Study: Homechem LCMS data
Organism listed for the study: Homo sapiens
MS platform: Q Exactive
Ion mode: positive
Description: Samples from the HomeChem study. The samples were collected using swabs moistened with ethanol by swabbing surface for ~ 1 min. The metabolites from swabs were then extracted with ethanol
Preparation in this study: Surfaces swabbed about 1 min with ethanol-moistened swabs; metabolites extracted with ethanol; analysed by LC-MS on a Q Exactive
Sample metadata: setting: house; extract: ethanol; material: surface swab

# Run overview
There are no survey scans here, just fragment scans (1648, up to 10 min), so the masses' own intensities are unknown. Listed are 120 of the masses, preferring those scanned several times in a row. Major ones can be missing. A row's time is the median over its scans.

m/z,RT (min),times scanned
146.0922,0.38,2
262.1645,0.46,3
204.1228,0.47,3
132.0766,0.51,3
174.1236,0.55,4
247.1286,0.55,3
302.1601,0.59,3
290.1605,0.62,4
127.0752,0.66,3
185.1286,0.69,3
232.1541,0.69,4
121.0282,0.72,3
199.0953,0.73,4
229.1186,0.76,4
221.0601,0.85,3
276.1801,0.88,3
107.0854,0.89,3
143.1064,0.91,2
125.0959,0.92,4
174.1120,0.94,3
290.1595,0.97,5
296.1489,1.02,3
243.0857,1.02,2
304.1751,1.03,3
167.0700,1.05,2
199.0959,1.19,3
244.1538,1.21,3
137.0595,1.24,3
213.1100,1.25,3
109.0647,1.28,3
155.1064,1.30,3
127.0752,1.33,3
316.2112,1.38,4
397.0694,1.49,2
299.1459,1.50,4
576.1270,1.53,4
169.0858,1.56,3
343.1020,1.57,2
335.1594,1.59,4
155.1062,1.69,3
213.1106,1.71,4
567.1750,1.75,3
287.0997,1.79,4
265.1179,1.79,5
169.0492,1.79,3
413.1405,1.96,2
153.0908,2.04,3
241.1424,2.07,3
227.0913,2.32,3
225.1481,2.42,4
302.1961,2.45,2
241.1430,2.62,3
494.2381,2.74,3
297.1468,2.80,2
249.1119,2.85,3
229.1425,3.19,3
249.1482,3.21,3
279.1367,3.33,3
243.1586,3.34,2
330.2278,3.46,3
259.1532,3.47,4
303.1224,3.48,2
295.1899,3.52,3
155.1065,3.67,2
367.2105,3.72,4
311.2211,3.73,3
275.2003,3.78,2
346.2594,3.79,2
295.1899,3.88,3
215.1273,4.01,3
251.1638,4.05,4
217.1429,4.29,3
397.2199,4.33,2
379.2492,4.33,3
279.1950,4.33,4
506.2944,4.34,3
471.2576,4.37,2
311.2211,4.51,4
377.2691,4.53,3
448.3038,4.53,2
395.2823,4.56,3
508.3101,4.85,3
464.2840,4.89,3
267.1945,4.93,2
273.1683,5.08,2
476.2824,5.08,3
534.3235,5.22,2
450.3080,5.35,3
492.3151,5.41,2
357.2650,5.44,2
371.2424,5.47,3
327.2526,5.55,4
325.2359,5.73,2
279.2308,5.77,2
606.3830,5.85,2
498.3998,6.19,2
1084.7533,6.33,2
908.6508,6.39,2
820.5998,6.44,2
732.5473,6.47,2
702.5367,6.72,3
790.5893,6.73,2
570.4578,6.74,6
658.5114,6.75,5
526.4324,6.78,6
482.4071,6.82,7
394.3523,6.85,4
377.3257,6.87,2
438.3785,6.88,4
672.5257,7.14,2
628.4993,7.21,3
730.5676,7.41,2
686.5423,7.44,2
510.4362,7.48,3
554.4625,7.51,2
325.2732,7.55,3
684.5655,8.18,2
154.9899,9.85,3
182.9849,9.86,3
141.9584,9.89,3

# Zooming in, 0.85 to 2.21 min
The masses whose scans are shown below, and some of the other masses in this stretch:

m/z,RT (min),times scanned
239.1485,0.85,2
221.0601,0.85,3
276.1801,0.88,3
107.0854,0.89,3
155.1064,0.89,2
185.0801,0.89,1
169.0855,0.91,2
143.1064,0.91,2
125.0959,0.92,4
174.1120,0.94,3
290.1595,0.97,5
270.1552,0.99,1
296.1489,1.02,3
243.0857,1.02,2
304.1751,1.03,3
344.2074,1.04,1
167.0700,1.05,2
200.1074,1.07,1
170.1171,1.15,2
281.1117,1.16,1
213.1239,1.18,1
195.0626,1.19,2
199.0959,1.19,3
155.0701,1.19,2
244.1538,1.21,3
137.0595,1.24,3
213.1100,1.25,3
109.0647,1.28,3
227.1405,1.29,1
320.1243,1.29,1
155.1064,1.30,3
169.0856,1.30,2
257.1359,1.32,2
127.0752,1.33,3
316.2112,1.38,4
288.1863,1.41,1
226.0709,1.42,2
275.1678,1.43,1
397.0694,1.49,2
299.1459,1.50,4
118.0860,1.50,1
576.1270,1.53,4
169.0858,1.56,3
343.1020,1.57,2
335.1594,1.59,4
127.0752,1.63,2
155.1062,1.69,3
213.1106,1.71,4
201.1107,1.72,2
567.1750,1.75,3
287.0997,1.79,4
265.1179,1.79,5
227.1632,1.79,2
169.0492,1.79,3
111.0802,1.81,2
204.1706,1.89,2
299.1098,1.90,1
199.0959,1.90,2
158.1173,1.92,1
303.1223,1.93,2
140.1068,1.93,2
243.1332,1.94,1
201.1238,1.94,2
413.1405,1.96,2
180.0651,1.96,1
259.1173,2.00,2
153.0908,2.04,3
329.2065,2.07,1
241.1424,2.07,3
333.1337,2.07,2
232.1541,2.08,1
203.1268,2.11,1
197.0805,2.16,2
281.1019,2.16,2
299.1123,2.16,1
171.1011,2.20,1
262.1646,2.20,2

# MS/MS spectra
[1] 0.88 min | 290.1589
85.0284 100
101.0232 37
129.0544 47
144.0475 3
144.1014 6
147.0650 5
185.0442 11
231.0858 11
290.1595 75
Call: Level 3: CAR 6:1;O2 | C13H23NO6 | [M+H]+.
Fragment ions:
  290.1595 C13H24NO6+ precursor
  231.0858 C10H15O6+
  147.0650 C6H11O4+
  144.1014 C7H14NO2+
  129.0544 C6H9O3+
  101.0232 C4H5O3+
  85.0284 C4H5O2+

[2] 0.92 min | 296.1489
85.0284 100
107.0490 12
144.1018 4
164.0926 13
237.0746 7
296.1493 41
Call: Composition C15H22NO5+; not identified further.
Fragment ions:
  296.1493 C15H22NO5+ precursor
  237.0746 C12H13O5+
  107.0490 C7H7O+
  85.0284 C4H5O2+

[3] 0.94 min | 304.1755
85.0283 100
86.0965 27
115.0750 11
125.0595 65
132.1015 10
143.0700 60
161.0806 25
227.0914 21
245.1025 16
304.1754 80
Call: acylcarnitine; CAR 7:1;O2; C14H25NO6; [M+H]+.
Fragment ions:
  304.1754 C14H26NO6+ precursor
  245.1025 C11H17O6+
  227.0914 C11H15O5+
  161.0806 C7H13O4+
  143.0700 C7H11O3+
  132.1015 C6H14NO2+
  125.0595 C7H9O2+
  115.0750 C6H11O2+
  86.0965 C5H12N+
  85.0283 C4H5O2+

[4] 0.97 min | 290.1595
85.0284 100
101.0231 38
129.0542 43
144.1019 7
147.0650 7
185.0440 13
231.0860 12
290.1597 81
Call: [M+H]+ of CAR 6:1;O2, C13H23NO6 (rule-based lipid annotation).
Fragment ions:
  290.1597 C13H24NO6+ precursor
  231.0860 C10H15O6+
  147.0650 C6H11O4+
  144.1019 C7H14NO2+
  129.0542 C6H9O3+
  101.0231 C4H5O3+
  85.0284 C4H5O2+

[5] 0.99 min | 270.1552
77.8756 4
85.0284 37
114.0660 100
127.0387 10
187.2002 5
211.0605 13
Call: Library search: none. Formula candidates: C11H20N5O3+, score 0.28. Fragments with one fitting formula: 114.0660 C4H8N3O+.

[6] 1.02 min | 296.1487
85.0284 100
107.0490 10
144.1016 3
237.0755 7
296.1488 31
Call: Composition C15H22NO5+; not identified further.
Fragment ions:
  296.1488 C15H22NO5+ precursor
  237.0755 C12H13O5+
  107.0490 C7H7O+
  85.0284 C4H5O2+

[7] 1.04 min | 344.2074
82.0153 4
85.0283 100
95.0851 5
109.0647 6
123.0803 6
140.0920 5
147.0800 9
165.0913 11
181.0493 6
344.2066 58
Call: Ion formula probably C17H30NO6+. This scan alone may not settle the call.
Fragment ions:
  344.2066 C17H30NO6+ precursor
  181.0493 C9H9O4+
  165.0913 C10H13O2+
  147.0800 C10H11O+
  123.0803 C8H11O+
  109.0647 C7H9O+
  95.0851 C7H11+
  85.0283 C4H5O2+

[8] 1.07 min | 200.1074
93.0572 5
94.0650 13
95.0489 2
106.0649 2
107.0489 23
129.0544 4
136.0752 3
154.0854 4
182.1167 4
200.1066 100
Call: C13H14NO+; most likely C13H13NO as [M+H]+. No structure assigned.
Fragment ions:
  200.1066 C13H14NO+ precursor
  136.0752 C8H10NO+
  107.0489 C7H7O+
  106.0649 C7H8N+
  95.0489 C6H7O+
  94.0650 C6H8N+
  93.0572 C6H7N+•

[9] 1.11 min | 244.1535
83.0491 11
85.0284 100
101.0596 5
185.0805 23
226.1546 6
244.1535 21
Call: [M]+ of CAR 5:1, C12H22NO4; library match, given at the level the spectrum supports. (acylcarnitine).
Fragment ions:
  244.1535 C12H22NO4+ precursor
  185.0805 C9H13O4+
  101.0596 C5H9O2+
  85.0284 C4H5O2+
  83.0491 C5H7O+

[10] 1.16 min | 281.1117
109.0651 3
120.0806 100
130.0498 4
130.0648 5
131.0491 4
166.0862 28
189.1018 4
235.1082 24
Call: Tentative: Asp-Phe (C13H16N2O5, [M+H]+), NC(CC(=O)O)C(O)=NC(Cc1ccccc1)C(=O)O, or a close isomer. (Carboxylic acids and derivatives).
Fragment ions:
  235.1082 C12H15N2O3+
  166.0862 C9H12NO2+
  131.0491 C9H7O+
  130.0648 C9H8N+
  120.0806 C8H10N+

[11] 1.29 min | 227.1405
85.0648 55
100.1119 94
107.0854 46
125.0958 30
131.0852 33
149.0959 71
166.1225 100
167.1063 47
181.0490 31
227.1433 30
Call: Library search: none. Formula: undetermined. Fragments with one fitting formula: 166.1225 C10H16NO+, 149.0959 C10H13O+, 131.0852 C10H11+, 107.0854 C8H11+, 100.1119 C6H14N+, 85.0648 C5H9O+.

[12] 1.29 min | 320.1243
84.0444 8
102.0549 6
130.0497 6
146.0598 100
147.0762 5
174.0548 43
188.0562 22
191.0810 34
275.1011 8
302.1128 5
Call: C15H18N3O5+; most likely C15H17N3O5 as [M+H]+. No structure assigned.
Fragment ions:
  302.1128 C15H16N3O4+
  275.1011 C14H15N2O4+
  191.0810 C10H11N2O2+
  174.0548 C10H8NO2+
  147.0762 C5H11N2O3+
  146.0598 C9H8NO+
  130.0497 C5H8NO3+
  102.0549 C4H8NO2+
  84.0444 C4H6NO+
Possible structures for C15H17N3O5 [M+H]+ (probability):
  NC(=O)CCC(NC(=O)CC1C(=O)Nc2ccccc21)C(=O)O (in silico), p=0.15
  not listed, p=0.85

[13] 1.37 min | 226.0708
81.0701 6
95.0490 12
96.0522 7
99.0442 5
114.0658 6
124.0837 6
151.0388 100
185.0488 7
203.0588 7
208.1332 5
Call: Composition C10H12NO5+; not identified further. Likely class: Carboxylic acids and derivatives.
Fragment ions:
  151.0388 C8H7O3+
  99.0442 C5H7O2+
  95.0490 C6H7O+
  81.0701 C6H9+

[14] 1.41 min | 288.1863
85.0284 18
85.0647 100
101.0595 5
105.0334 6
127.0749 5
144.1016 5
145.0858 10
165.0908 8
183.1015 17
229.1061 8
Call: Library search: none. Formula: undetermined. Fragments with one fitting formula: 85.0647 C5H9O+, 85.0284 C4H5O2+.

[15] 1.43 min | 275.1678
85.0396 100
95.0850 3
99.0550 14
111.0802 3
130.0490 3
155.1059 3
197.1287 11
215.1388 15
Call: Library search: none. Formula: undetermined.

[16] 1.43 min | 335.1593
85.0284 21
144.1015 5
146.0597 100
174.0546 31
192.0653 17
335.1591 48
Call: C17H23N2O5+; most likely C17H22N2O5 as [M+H]+. No structure assigned.
Fragment ions:
  335.1591 C17H23N2O5+ precursor
  192.0653 C10H10NO3+
  174.0546 C10H8NO2+
  146.0597 C9H8NO+
  144.1015 C7H14NO2+
  85.0284 C4H5O2+
Possible structures for C17H22N2O5 [M+H]+ (probability):
  C[N+](C)(C)CC(CC(=O)[O-])OC(=O)CC1C(=O)Nc2ccccc21 (in silico), p=0.15
  not listed, p=0.85

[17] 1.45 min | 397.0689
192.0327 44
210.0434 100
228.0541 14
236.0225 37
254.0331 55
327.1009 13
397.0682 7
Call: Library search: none. Formula candidates: C16H17N2O8S+, score 0.47.

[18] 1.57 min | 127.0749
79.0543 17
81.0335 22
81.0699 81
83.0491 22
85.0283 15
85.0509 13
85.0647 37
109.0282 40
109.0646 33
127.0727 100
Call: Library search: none. Formula: undetermined. Precursor loses H2O to 109.0646, C2H2O to 85.0647, CH2O2 to 81.0699, C2H6O to 81.0335. Fragments with one fitting formula: 109.0646 C7H9O+, 85.0647 C5H9O+, 85.0283 C4H5O2+, 83.0491 C5H7O+, 81.0699 C6H9+, 81.0335 C5H5O+, 79.0543 C6H7+.

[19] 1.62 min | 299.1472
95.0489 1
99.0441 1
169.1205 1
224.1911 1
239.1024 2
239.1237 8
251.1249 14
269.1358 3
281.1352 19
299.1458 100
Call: C13H24NaO6+; most likely C13H24O6 as [M+Na]+. No structure assigned.
Fragment ions:
  299.1458 C13H24NaO6+ precursor
  281.1352 C13H22NaO5+
  269.1358 C12H22NaO5+
  251.1249 C12H20NaO4+
  169.1205 C8H18NaO2+
  99.0441 C5H7O2+
  95.0489 C6H7O+

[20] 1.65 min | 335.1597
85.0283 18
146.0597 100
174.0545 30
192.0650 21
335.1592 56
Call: C17H23N2O5+; most likely C17H22N2O5 as [M+H]+. No structure assigned.
Fragment ions:
  335.1592 C17H23N2O5+ precursor
  192.0650 C10H10NO3+
  174.0545 C10H8NO2+
  146.0597 C9H8NO+
  85.0283 C4H5O2+
Possible structures for C17H22N2O5 [M+H]+ (probability):
  C[N+](C)(C)CC(CC(=O)[O-])OC(=O)CC1C(=O)Nc2ccccc21 (in silico), p=0.15
  not listed, p=0.85

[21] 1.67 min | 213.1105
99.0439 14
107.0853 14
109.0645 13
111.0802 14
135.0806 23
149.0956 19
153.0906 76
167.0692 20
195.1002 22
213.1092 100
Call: Ion formula probably C9H18NaO4+. This spectrum alone may not be enough to confirm it.
Fragment ions:
  213.1092 C9H18NaO4+ precursor
  153.0906 C9H13O2+
  135.0806 C9H11O+
  111.0802 C7H11O+
  109.0645 C7H9O+
  107.0853 C8H11+
  99.0439 C5H7O2+

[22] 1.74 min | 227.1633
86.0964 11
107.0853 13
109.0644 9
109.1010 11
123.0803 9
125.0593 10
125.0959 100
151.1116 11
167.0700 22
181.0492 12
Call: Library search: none. Formula: undetermined. Fragments with one fitting formula: 151.1116 C10H15O+, 123.0803 C8H11O+, 109.1010 C8H13+, 107.0853 C8H11+.

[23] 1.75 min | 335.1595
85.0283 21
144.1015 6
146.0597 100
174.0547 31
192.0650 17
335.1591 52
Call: C17H23N2O5+; most likely C17H22N2O5 as [M+H]+. No structure assigned.
Fragment ions:
  335.1591 C17H23N2O5+ precursor
  192.0650 C10H10NO3+
  174.0547 C10H8NO2+
  146.0597 C9H8NO+
  144.1015 C7H14NO2+
  85.0283 C4H5O2+
Possible structures for C17H22N2O5 [M+H]+ (probability):
  C[N+](C)(C)CC(CC(=O)[O-])OC(=O)CC1C(=O)Nc2ccccc21 (in silico), p=0.15
  not listed, p=0.85

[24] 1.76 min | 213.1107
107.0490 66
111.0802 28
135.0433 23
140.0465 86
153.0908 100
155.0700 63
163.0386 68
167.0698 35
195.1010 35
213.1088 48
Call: Ion formula probably C11H17O4+. This spectrum alone may not be enough to confirm it.
Fragment ions:
  195.1010 C11H15O3+
  167.0698 C9H11O3+
  155.0700 C8H11O3+
  153.0908 C9H13O2+
  140.0465 C7H8O3+•
  135.0433 C8H7O2+
  111.0802 C7H11O+
  107.0490 C7H7O+

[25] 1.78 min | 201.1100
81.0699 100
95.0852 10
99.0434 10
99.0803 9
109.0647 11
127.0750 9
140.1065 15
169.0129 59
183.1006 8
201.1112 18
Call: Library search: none. Formula: undetermined. Fragments with one fitting formula: 127.0750 C7H11O2+, 95.0852 C7H11+.

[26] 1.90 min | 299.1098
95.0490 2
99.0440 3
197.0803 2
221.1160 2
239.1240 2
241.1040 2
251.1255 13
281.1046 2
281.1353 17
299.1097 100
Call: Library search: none. Formula: undetermined. Fragments with one fitting formula: 99.0440 C5H7O2+, 95.0490 C6H7O+.

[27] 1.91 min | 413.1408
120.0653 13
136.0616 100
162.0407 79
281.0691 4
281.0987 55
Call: [M+H]+ of C15H20N6O8, probably N6-Threonylcarbamoyladenosine, CC(O)C(NC(=O)Nc1ncnc2c1ncn2C1OC(CO)C(O)C1O)C(=O)O. Likely class: Purine nucleosides.
Fragment ions:
  281.0987 C10H13N6O4+ from *n1cnc2c(NC(=O)NC(C(=O)O)C(C)O)ncnc21
  162.0407 C6H4N5O+
  136.0616 C5H6N5+ protonated adenine
  120.0653 C4H10NO3+ from *NC(C(=O)O)C(C)O
Possible structures for C15H20N6O8 [M+H]+ (probability):
  N6-Threonylcarbamoyladenosine, CC(O)C(NC(=O)Nc1ncnc2c1ncn2C1OC(CO)C(O)C1O)C(=O)O, p=0.76
  not listed, p=0.24

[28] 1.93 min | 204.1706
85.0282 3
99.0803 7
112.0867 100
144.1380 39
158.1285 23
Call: Ion formula probably C9H22N3O2+.
Fragment ions:
  158.1285 C7H16N3O+
  144.1380 C8H18NO+
  112.0867 C5H10N3+
  99.0803 C6H11O+
Possible structures for C9H21N3O2 [M+H]+ (probability):
  2-(4,4-diethoxybutyl)guanidine, CCOC(CCCN=C(N)N)OCC, p=0.42
  not listed, p=0.58

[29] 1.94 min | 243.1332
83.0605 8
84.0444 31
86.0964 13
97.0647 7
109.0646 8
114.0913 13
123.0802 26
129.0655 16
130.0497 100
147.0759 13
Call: Composition C11H19N2O4+; not identified further.
Fragment ions:
  147.0759 C5H11N2O3+
  130.0497 C5H8NO3+
  129.0655 C5H9N2O2+
  123.0802 C8H11O+
  114.0913 C6H12NO+
  109.0646 C7H9O+
  97.0647 C6H9O+
  86.0964 C5H12N+
  84.0444 C4H6NO+
  83.0605 C4H7N2+

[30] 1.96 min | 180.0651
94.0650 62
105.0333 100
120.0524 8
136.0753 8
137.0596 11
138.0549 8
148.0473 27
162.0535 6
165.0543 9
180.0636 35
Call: C9H10NO3+; most likely C9H9NO3 as [M+H]+. No structure assigned. Likely class: Benzene and substituted derivatives.
Fragment ions:
  180.0636 C9H10NO3+ precursor
  138.0549 C7H8NO2+
  137.0596 C8H9O2+
  136.0753 C8H10NO+
  105.0333 C7H5O+
  94.0650 C6H8N+
Possible structures for C9H9NO3 [M+H]+ (probability):
  4-Acetamidobenzoic acid, CC(=O)Nc1ccc(C(=O)O)cc1, p=0.38
  Hippuric acid, O=C(O)CNC(=O)c1ccccc1, p=0.05
  not listed, p=0.57

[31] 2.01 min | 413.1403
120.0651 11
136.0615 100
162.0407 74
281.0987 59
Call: [M+H]+ of C15H20N6O8, probably N6-Threonylcarbamoyladenosine, CC(O)C(NC(=O)Nc1ncnc2c1ncn2C1OC(CO)C(O)C1O)C(=O)O. Likely class: Purine nucleosides.
Fragment ions:
  281.0987 C10H13N6O4+ from *n1cnc2c(NC(=O)NC(C(=O)O)C(C)O)ncnc21
  162.0407 C6H4N5O+
  136.0615 C5H6N5+ protonated adenine
  120.0651 C4H10NO3+ from *NC(C(=O)O)C(C)O
Possible structures for C15H20N6O8 [M+H]+ (probability):
  N6-Threonylcarbamoyladenosine, CC(O)C(NC(=O)Nc1ncnc2c1ncn2C1OC(CO)C(O)C1O)C(=O)O, p=0.76
  not listed, p=0.24

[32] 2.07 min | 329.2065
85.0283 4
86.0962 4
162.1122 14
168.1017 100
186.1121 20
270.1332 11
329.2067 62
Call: C16H29N2O5+; most likely C16H28N2O5 as [M+H]+. No structure assigned.
Fragment ions:
  329.2067 C16H29N2O5+ precursor
  270.1332 C13H20NO5+
  186.1121 C9H16NO3+
  168.1017 C9H14NO2+
  162.1122 C7H16NO3+
  86.0962 C5H12N+
Possible structures for C16H28N2O5 [M+H]+ (probability):
  C[N+](C)(C)CC(CC(=O)[O-])OC(=O)CCC(=O)N1CCCCC1 (in silico), p=0.18
  not listed, p=0.82

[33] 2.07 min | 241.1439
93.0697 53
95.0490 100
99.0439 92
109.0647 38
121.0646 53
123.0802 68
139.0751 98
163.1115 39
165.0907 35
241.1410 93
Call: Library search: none. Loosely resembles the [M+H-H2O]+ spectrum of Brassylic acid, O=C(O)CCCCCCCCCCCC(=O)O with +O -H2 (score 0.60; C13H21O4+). Formula candidates: C13H21O4+, score 0.74. If right, neutral C13H20O4, [M+H]+. Assuming C13H21O4+: assigned product ions: 165.0907 C10H13O2+, 163.1115 C11H15O+, 139.0751 C8H11O2+, 123.0802 C8H11O+, 121.0646 C8H9O+, 109.0647 C7H9O+, 99.0439 C5H7O2+, 95.0490 C6H7O+, 93.0697 C7H9+.

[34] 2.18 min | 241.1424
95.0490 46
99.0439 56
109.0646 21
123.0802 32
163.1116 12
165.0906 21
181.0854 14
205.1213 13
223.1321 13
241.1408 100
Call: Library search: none. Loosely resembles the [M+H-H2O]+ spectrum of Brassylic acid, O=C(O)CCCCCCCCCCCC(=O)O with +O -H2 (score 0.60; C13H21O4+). Formula candidates: C13H21O4+, score 0.89. If right, neutral C13H20O4, [M+H]+. Assuming C13H21O4+: fragment formulas: 223.1321 C13H19O3+, 205.1213 C13H17O2+, 181.0854 C10H13O3+, 165.0906 C10H13O2+, 163.1116 C11H15O+, 123.0802 C8H11O+, 109.0646 C7H9O+, 99.0439 C5H7O2+, 95.0490 C6H7O+. Precursor loses H2O to 223.1321, 2 H2O to 205.1213.

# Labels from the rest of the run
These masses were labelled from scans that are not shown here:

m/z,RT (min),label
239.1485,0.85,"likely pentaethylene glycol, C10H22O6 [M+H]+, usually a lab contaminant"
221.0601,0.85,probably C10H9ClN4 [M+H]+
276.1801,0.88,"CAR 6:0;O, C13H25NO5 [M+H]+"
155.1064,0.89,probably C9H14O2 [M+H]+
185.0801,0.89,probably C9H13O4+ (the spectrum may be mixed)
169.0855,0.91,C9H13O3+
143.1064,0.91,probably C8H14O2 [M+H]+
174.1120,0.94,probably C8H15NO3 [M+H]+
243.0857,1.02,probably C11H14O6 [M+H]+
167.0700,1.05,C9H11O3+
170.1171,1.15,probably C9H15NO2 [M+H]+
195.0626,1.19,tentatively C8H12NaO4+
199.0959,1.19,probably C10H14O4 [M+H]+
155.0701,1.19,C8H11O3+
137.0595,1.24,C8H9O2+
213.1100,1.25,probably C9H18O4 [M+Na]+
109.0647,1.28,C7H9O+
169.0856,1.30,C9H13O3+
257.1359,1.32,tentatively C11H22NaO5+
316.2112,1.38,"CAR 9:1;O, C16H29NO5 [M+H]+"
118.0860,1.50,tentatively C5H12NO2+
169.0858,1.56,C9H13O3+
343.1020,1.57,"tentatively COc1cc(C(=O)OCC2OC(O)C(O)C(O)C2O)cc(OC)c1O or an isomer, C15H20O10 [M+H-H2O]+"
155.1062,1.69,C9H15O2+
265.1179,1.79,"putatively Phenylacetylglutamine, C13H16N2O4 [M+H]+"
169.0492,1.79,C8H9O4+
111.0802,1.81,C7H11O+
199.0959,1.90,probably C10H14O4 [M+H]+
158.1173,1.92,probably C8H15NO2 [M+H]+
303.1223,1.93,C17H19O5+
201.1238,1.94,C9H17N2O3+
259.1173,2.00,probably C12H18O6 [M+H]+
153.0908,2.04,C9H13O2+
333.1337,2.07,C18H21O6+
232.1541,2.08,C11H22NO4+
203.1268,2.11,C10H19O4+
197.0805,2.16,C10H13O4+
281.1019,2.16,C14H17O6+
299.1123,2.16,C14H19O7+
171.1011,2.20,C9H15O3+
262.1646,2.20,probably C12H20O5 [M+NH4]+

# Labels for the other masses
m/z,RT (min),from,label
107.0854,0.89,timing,probably [M+H-2H2O]+ of the molecule that gives 143.1064 (C8H14O2)
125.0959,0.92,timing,probably [M+H-H2O]+ of the molecule that gives 143.1064 (C8H14O2)
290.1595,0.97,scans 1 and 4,"CAR 6:1;O2, C13H23NO6 [M+H]+"
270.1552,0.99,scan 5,not assigned
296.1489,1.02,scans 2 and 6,C15H22NO5+
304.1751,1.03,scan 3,"CAR 7:1;O2, C14H25NO6 [M+H]+"
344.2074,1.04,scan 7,tentatively C17H30NO6+
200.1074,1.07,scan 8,probably C13H13NO [M+H]+
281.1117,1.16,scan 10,"tentatively Asp-Phe or an isomer, C13H16N2O5 [M+H]+"
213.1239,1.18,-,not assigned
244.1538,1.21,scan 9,"putatively CAR 5:1, C12H22NO4 [M]+"
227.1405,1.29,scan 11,not assigned
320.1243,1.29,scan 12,probably C15H17N3O5 [M+H]+
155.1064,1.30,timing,probably [M+H-2H2O]+ of the molecule that gives 213.1100 (C9H18O4)
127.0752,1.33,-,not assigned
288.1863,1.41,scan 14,not assigned
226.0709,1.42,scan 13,C10H12NO5+
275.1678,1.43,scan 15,not assigned
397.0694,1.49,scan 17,not assigned
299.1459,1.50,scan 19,probably C13H24O6 [M+Na]+
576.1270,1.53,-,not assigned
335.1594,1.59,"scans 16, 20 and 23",probably C17H22N2O5 [M+H]+
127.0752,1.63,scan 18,not assigned
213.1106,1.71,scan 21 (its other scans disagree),tentatively C9H18NaO4+
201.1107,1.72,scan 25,not assigned
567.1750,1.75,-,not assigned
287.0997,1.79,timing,probably [M+Na]+ of the molecule that gives 265.1179 (putatively Phenylacetylglutamine)
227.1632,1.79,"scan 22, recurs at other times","not assigned (perhaps background, or a peak's tail)"
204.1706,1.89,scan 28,tentatively C9H22N3O2+
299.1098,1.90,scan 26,not assigned
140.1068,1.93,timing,probably [M+H-H2O]+ of the molecule that gives 158.1173 (C8H15NO2)
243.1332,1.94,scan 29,C11H19N2O4+
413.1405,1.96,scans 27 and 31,"likely N6-Threonylcarbamoyladenosine, C15H20N6O8 [M+H]+"
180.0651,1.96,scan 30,probably C9H9NO3 [M+H]+
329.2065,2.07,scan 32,probably C16H28N2O5 [M+H]+
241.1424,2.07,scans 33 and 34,not assigned

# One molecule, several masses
- At 0.91 min, 3 masses probably come from one molecule, C8H14O2: 143.1064 [M+H]+, 125.0959 [M+H-H2O]+ and 107.0854 [M+H-2H2O]+.
- At 1.25 min, 2 masses probably come from one molecule, C9H18O4: 213.1100 [M+Na]+ and 155.1064 [M+H-2H2O]+.
- At 1.79 min, 2 masses probably come from one molecule, putatively Phenylacetylglutamine (C13H16N2O4): 265.1179 [M+H]+ and 287.0997 [M+Na]+.
- At 1.92 min, 2 masses probably come from one molecule, C8H15NO2: 158.1173 [M+H]+ and 140.1068 [M+H-H2O]+.